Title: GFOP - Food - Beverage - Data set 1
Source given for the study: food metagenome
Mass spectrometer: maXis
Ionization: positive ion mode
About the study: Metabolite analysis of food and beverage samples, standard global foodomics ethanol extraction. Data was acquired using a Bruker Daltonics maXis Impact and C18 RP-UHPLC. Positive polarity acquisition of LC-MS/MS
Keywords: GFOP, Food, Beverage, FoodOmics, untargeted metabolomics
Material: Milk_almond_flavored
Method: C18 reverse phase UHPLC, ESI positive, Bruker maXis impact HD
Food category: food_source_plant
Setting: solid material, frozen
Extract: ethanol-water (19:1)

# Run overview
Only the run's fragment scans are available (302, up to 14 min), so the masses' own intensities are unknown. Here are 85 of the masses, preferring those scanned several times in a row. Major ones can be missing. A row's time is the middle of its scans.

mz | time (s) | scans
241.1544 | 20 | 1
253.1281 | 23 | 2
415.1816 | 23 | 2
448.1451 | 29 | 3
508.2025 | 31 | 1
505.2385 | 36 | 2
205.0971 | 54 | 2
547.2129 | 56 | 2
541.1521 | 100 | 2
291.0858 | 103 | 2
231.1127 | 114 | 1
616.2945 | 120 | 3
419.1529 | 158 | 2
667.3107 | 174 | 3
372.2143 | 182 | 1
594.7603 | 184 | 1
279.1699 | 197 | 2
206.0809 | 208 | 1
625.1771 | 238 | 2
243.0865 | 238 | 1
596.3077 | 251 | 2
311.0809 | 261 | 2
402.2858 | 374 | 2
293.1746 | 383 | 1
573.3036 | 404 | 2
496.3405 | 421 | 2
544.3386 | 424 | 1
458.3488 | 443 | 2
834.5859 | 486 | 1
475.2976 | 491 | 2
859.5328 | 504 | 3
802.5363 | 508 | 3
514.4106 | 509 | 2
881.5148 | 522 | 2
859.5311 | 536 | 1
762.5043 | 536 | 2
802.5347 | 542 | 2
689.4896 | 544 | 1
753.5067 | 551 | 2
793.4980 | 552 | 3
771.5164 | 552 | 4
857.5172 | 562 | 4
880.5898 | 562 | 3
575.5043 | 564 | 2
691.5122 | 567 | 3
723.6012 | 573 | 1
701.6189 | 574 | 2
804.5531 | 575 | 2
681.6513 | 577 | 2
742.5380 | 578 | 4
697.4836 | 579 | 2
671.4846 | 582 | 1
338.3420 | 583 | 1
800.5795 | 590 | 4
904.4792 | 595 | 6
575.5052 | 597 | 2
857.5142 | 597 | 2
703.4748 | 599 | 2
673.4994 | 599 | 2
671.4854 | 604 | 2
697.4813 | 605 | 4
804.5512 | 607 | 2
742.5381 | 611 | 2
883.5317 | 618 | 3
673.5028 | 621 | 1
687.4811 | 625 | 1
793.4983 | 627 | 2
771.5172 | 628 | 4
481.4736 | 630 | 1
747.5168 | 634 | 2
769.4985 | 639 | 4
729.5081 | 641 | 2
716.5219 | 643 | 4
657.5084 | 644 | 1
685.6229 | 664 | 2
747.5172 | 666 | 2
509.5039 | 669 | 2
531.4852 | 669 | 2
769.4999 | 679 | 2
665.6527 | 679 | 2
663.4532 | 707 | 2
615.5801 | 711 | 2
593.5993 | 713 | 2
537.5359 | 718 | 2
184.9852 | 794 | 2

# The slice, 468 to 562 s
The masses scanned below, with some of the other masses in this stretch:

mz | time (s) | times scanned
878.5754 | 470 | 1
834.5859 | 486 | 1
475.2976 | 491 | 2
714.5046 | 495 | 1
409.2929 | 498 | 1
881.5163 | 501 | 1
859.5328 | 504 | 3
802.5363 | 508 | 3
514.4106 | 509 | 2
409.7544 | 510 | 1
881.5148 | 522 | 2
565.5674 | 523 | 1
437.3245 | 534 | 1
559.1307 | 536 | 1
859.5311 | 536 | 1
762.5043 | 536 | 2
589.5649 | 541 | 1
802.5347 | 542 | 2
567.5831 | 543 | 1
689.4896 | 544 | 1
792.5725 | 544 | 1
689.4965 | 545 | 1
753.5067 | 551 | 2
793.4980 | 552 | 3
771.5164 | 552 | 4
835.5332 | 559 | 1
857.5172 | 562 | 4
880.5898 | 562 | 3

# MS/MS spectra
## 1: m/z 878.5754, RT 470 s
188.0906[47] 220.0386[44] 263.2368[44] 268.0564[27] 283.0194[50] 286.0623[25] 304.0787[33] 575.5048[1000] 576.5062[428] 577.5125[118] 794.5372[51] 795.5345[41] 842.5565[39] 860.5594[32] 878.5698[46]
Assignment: Composition C45H85NO13P+; not identified further. Class: Glycerophospholipids.
Annotated peaks:
m/z 878.5698 C45H85NO13P+ (precursor)
m/z 794.5372 C44H77NO9P+
m/z 575.5048 C37H67O4+
m/z 263.2368 C18H31O+

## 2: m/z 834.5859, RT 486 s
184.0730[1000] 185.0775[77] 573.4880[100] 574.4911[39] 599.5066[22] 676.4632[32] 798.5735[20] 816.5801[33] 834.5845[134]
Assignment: Probably PC 36:2;O3, C44H84NO11P, as [M+H]+.
Annotated peaks:
m/z 834.5845 C44H85NO11P+ (precursor)
m/z 573.4880 C37H65O4+
m/z 184.0730 C5H15NO4P+

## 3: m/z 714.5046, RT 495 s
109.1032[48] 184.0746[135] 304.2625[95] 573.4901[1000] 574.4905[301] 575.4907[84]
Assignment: Composition C39H73NO8P+; not identified further. Class: Glycerophospholipids.
Annotated peaks:
m/z 573.4901 C37H65O4+ (C2H8NO4P lost)
m/z 304.2625 C20H34NO+

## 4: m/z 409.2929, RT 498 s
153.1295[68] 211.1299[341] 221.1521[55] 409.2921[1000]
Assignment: Tentative composition C22H42NaO5+.
Annotated peaks:
m/z 409.2921 C22H42NaO5+ (precursor)
m/z 221.1521 C12H22NaO2+ (C10H20O3 lost)
m/z 211.1299 C10H20NaO3+ (C12H22O2 lost)

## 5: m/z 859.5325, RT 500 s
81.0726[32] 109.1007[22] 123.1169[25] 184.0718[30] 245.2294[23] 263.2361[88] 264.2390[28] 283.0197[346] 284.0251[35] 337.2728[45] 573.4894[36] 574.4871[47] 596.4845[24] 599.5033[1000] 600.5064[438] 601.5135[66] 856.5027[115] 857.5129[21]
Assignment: A weak lead: PI 36:4, C45H79O13P, [M+H]+.
Annotated peaks:
m/z 599.5033 C39H67O4+
m/z 337.2728 C21H37O3+
m/z 263.2361 C18H31O+

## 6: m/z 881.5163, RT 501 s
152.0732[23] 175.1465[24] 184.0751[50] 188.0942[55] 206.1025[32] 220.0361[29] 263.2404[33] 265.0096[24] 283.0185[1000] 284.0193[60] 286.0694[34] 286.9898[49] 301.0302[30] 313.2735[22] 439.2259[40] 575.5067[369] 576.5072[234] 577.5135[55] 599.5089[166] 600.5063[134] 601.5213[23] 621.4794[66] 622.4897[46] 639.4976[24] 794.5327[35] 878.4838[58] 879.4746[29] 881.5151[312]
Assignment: Appears at about the same time as scan 5, and together they fit one molecule, C45H79O13P, as [M+H]+ there and [M+Na]+ here. Lipid PI 36:4 (C45H79O13P, [M+Na]+); chains and positions are not fixed.
Annotated peaks:
m/z 881.5151 C45H79NaO13P+ (precursor)
m/z 575.5067 C37H67O4+
m/z 283.0185 C6H13NaO9P+

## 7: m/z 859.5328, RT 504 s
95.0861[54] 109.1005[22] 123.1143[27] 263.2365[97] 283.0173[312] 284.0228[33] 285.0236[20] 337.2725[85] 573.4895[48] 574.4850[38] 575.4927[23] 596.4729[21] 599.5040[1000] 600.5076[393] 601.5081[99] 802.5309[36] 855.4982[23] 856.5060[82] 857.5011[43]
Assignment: Elutes with scan 6, and the two masses fit one molecule, C45H79O13P, as [M+Na]+ there and [M+H]+ here. From this scan alone: C43H81NaO13P+; most likely C43H81O13P as [M+Na]+. No structure assigned. This scan alone may not settle the call.
Annotated peaks:
m/z 573.4895 C37H65O4+
m/z 337.2725 C19H38NaO3+
m/z 263.2365 C18H31O+
m/z 95.0861 C7H11+

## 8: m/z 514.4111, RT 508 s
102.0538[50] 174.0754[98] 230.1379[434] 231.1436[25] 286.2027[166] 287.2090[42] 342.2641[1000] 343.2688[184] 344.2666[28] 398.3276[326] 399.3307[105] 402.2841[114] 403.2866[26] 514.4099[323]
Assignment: Tentative composition C29H56NO6+.
Annotated peaks:
m/z 514.4099 C29H56NO6+ (precursor)
m/z 402.2841 C21H40NO6+ (C8H16 lost)
m/z 398.3276 C23H44NO4+ (C6H12O2 lost)
m/z 342.2641 C19H36NO4+ (C10H20O2 lost)
m/z 286.2027 C15H28NO4+
m/z 230.1379 C11H20NO4+
m/z 174.0754 C7H12NO4+

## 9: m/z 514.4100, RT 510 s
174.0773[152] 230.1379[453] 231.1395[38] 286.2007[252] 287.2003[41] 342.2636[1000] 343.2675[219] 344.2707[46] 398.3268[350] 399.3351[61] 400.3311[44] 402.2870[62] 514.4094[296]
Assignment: Tentative composition C29H56NO6+.
Annotated peaks:
m/z 514.4094 C29H56NO6+ (precursor)
m/z 402.2870 C21H40NO6+ (C8H16 lost)
m/z 398.3268 C23H44NO4+ (C6H12O2 lost)
m/z 342.2636 C19H36NO4+ (C10H20O2 lost)
m/z 286.2007 C15H28NO4+
m/z 230.1379 C11H20NO4+

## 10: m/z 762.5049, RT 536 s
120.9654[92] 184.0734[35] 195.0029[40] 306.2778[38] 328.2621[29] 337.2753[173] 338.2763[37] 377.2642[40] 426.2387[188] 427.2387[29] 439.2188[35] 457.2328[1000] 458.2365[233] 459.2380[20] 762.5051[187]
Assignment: C41H74NNaO8P+; most likely C41H74NO8P as [M+Na]+. No structure assigned. Class: Glycerophospholipids.
Annotated peaks:
m/z 762.5051 C41H74NNaO8P+ (precursor)
m/z 457.2328 C21H39NaO7P+
m/z 426.2387 C20H38NNaO5P+
m/z 337.2753 C21H37O3+

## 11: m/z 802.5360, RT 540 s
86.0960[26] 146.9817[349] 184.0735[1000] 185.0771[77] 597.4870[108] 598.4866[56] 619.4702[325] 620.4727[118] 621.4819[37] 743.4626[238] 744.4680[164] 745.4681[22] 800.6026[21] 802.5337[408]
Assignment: Composition C44H78NNaO8P+; not identified further. Class: Glycerophospholipids.
Annotated peaks:
m/z 802.5337 C44H78NNaO8P+ (precursor)
m/z 744.4680 C41H70NaO8P+•
m/z 743.4626 C41H69NaO8P+ (C3H9N lost)
m/z 146.9817 C2H5NaO4P+

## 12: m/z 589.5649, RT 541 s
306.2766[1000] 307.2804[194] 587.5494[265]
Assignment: Composition C36H74N2NaO2+; not identified further.
Annotated peaks:
m/z 306.2766 C18H37NNaO+

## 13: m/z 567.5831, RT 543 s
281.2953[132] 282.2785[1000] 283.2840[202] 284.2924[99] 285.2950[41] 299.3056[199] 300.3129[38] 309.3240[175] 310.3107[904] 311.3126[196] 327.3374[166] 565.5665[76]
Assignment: Composition C36H75N2O2+; not identified further. Another ion of the same compound would help confirm this.
Annotated peaks:
m/z 327.3374 C20H43N2O+
m/z 310.3107 C20H40NO+
m/z 299.3056 C18H39N2O+
m/z 282.2785 C18H36NO+
m/z 281.2953 C18H37N2+

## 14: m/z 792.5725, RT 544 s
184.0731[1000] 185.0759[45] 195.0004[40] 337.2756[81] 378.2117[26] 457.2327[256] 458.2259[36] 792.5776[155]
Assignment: C42H83NO10P+; most likely C42H82NO10P as [M+H]+. No structure assigned. Class: Glycerophospholipids.
Annotated peaks:
m/z 792.5776 C42H83NO10P+ (precursor)
m/z 337.2756 C21H37O3+
m/z 184.0731 C5H15NO4P+

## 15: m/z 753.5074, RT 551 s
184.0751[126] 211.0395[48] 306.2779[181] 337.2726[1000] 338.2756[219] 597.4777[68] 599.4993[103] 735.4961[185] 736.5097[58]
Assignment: Tentative composition C42H74O9P+.
Annotated peaks:
m/z 735.4961 C42H72O8P+ (H2O lost)
m/z 337.2726 C21H37O3+
m/z 211.0395 C13H7O3+

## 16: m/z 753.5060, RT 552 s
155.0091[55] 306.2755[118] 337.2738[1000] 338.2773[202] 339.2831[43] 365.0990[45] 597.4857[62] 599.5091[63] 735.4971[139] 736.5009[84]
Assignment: Tentative composition C42H74O9P+.
Annotated peaks:
m/z 735.4971 C42H72O8P+ (H2O lost)
m/z 365.0990 C14H22O9P+
m/z 337.2738 C21H37O3+

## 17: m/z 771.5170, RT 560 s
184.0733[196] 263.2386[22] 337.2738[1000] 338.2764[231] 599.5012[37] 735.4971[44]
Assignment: Tentative composition C42H76O10P+.
Annotated peaks:
m/z 735.4971 C42H72O8P+ (2 H2O lost)
m/z 337.2738 C21H37O3+

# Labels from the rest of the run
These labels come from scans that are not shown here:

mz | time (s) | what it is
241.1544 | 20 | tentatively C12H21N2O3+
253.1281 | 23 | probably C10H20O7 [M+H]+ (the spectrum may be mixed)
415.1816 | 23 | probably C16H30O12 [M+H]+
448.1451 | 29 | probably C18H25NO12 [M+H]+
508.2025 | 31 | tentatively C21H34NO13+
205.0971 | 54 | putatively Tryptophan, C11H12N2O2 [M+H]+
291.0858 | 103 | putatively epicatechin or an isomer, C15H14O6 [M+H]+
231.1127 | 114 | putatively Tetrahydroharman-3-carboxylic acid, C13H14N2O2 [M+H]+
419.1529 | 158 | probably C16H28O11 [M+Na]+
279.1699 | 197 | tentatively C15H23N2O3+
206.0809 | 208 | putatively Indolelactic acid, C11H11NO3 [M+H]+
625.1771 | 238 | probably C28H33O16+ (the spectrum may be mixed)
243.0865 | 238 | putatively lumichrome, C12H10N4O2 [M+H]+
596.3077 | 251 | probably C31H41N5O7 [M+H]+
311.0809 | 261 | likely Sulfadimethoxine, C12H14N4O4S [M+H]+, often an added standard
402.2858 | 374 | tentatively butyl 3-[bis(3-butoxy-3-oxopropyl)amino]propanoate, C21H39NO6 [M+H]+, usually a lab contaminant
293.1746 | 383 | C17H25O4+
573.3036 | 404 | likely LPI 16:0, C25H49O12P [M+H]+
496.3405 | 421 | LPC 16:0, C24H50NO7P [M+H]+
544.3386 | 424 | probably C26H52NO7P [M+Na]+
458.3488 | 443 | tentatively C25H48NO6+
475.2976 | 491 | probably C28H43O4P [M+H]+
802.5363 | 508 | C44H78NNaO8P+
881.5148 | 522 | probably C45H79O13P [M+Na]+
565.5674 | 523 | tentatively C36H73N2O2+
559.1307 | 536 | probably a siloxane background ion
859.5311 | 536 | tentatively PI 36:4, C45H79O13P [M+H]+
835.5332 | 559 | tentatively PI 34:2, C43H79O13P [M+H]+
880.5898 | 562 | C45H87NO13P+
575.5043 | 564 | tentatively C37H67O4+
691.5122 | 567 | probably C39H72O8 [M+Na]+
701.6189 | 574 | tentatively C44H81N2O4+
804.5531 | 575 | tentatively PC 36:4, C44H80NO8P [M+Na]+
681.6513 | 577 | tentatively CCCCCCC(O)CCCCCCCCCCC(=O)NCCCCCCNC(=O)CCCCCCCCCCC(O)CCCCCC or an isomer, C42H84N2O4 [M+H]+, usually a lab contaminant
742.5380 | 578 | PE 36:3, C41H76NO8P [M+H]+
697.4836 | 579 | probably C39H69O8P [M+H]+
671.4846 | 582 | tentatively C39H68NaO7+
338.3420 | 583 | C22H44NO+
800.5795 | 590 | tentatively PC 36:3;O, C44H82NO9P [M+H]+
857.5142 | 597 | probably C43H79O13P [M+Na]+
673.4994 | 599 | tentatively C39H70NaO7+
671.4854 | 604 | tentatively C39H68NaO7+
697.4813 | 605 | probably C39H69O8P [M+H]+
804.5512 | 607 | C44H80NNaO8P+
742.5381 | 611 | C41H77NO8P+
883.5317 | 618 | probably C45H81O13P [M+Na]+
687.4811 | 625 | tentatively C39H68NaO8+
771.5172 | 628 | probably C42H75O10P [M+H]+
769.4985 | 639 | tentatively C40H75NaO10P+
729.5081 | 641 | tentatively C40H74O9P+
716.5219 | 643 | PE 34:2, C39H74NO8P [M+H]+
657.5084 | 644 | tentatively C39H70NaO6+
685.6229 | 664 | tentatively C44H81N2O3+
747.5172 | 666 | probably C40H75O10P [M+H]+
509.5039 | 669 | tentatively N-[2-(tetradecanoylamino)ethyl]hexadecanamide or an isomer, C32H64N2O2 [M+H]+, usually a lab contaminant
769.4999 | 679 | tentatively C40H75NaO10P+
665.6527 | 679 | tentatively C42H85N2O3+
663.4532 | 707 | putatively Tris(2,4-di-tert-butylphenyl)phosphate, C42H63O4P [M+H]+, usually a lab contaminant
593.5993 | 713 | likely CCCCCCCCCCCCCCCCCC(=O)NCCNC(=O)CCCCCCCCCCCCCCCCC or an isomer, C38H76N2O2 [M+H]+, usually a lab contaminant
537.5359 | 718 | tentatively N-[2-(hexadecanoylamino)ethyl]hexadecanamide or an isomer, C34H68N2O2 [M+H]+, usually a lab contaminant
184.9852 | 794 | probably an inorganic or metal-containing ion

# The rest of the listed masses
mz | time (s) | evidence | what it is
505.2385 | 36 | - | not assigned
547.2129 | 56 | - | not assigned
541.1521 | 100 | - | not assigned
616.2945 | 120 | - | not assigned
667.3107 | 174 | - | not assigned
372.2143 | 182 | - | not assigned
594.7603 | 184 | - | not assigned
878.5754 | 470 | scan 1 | C45H85NO13P+
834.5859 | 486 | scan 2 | likely PC 36:2;O3, C44H84NO11P [M+H]+
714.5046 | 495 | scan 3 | C39H73NO8P+
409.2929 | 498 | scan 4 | tentatively C22H42NaO5+
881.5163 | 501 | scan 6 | PI 36:4, C45H79O13P [M+Na]+
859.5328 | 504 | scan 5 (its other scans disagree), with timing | probably [M+H]+ of the molecule that gives 881.5163 (PI 36:4)
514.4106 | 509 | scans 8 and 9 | tentatively C29H56NO6+
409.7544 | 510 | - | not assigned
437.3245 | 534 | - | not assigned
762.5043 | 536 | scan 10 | probably C41H74NO8P [M+Na]+
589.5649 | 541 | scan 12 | C36H74N2NaO2+
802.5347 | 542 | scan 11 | C44H78NNaO8P+
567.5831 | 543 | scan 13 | probably C36H75N2O2+
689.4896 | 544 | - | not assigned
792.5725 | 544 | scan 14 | probably C42H82NO10P [M+H]+
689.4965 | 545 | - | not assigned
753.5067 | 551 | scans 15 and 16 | tentatively C42H74O9P+
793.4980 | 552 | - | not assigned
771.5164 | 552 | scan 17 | tentatively C42H76O10P+
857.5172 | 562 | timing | probably [M+Na]+ of the molecule that gives 835.5332 (tentatively PI 34:2)
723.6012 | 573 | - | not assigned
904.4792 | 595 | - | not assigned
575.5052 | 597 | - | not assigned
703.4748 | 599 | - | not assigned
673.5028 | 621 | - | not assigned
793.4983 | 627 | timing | probably [M+Na]+ of the molecule that gives 771.5172 (C42H75O10P)
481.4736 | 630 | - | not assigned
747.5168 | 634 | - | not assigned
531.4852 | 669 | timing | probably [M+Na]+ of the molecule that gives 509.5039 (C32H64N2O2), usually a lab contaminant
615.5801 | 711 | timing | probably [M+Na]+ of the molecule that gives 593.5993 (C38H76N2O2), usually a lab contaminant

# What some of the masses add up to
- At 501 s, 2 masses probably come from one molecule, PI 36:4 (C45H79O13P): 881.5163 [M+Na]+ and 859.5328 [M+H]+.
- At 559 s, 2 masses probably come from one molecule, tentatively PI 34:2 (C43H79O13P): 835.5332 [M+H]+ and 857.5172 [M+Na]+.
- At 628 s, 2 masses probably come from one molecule, C42H75O10P: 771.5172 [M+H]+ and 793.4983 [M+Na]+.
- At 669 s, 2 masses probably come from one molecule, tentatively N-[2-(tetradecanoylamino)ethyl]hexadecanamide or an isomer (C32H64N2O2), usually a lab contaminant: 509.5039 [M+H]+ and 531.4852 [M+Na]+.
- At 713 s, 2 masses probably come from one molecule, likely CCCCCCCCCCCCCCCCCC(=O)NCCNC(=O)CCCCCCCCCCCCCCCCC or an isomer (C38H76N2O2), usually a lab contaminant: 593.5993 [M+H]+ and 615.5801 [M+Na]+.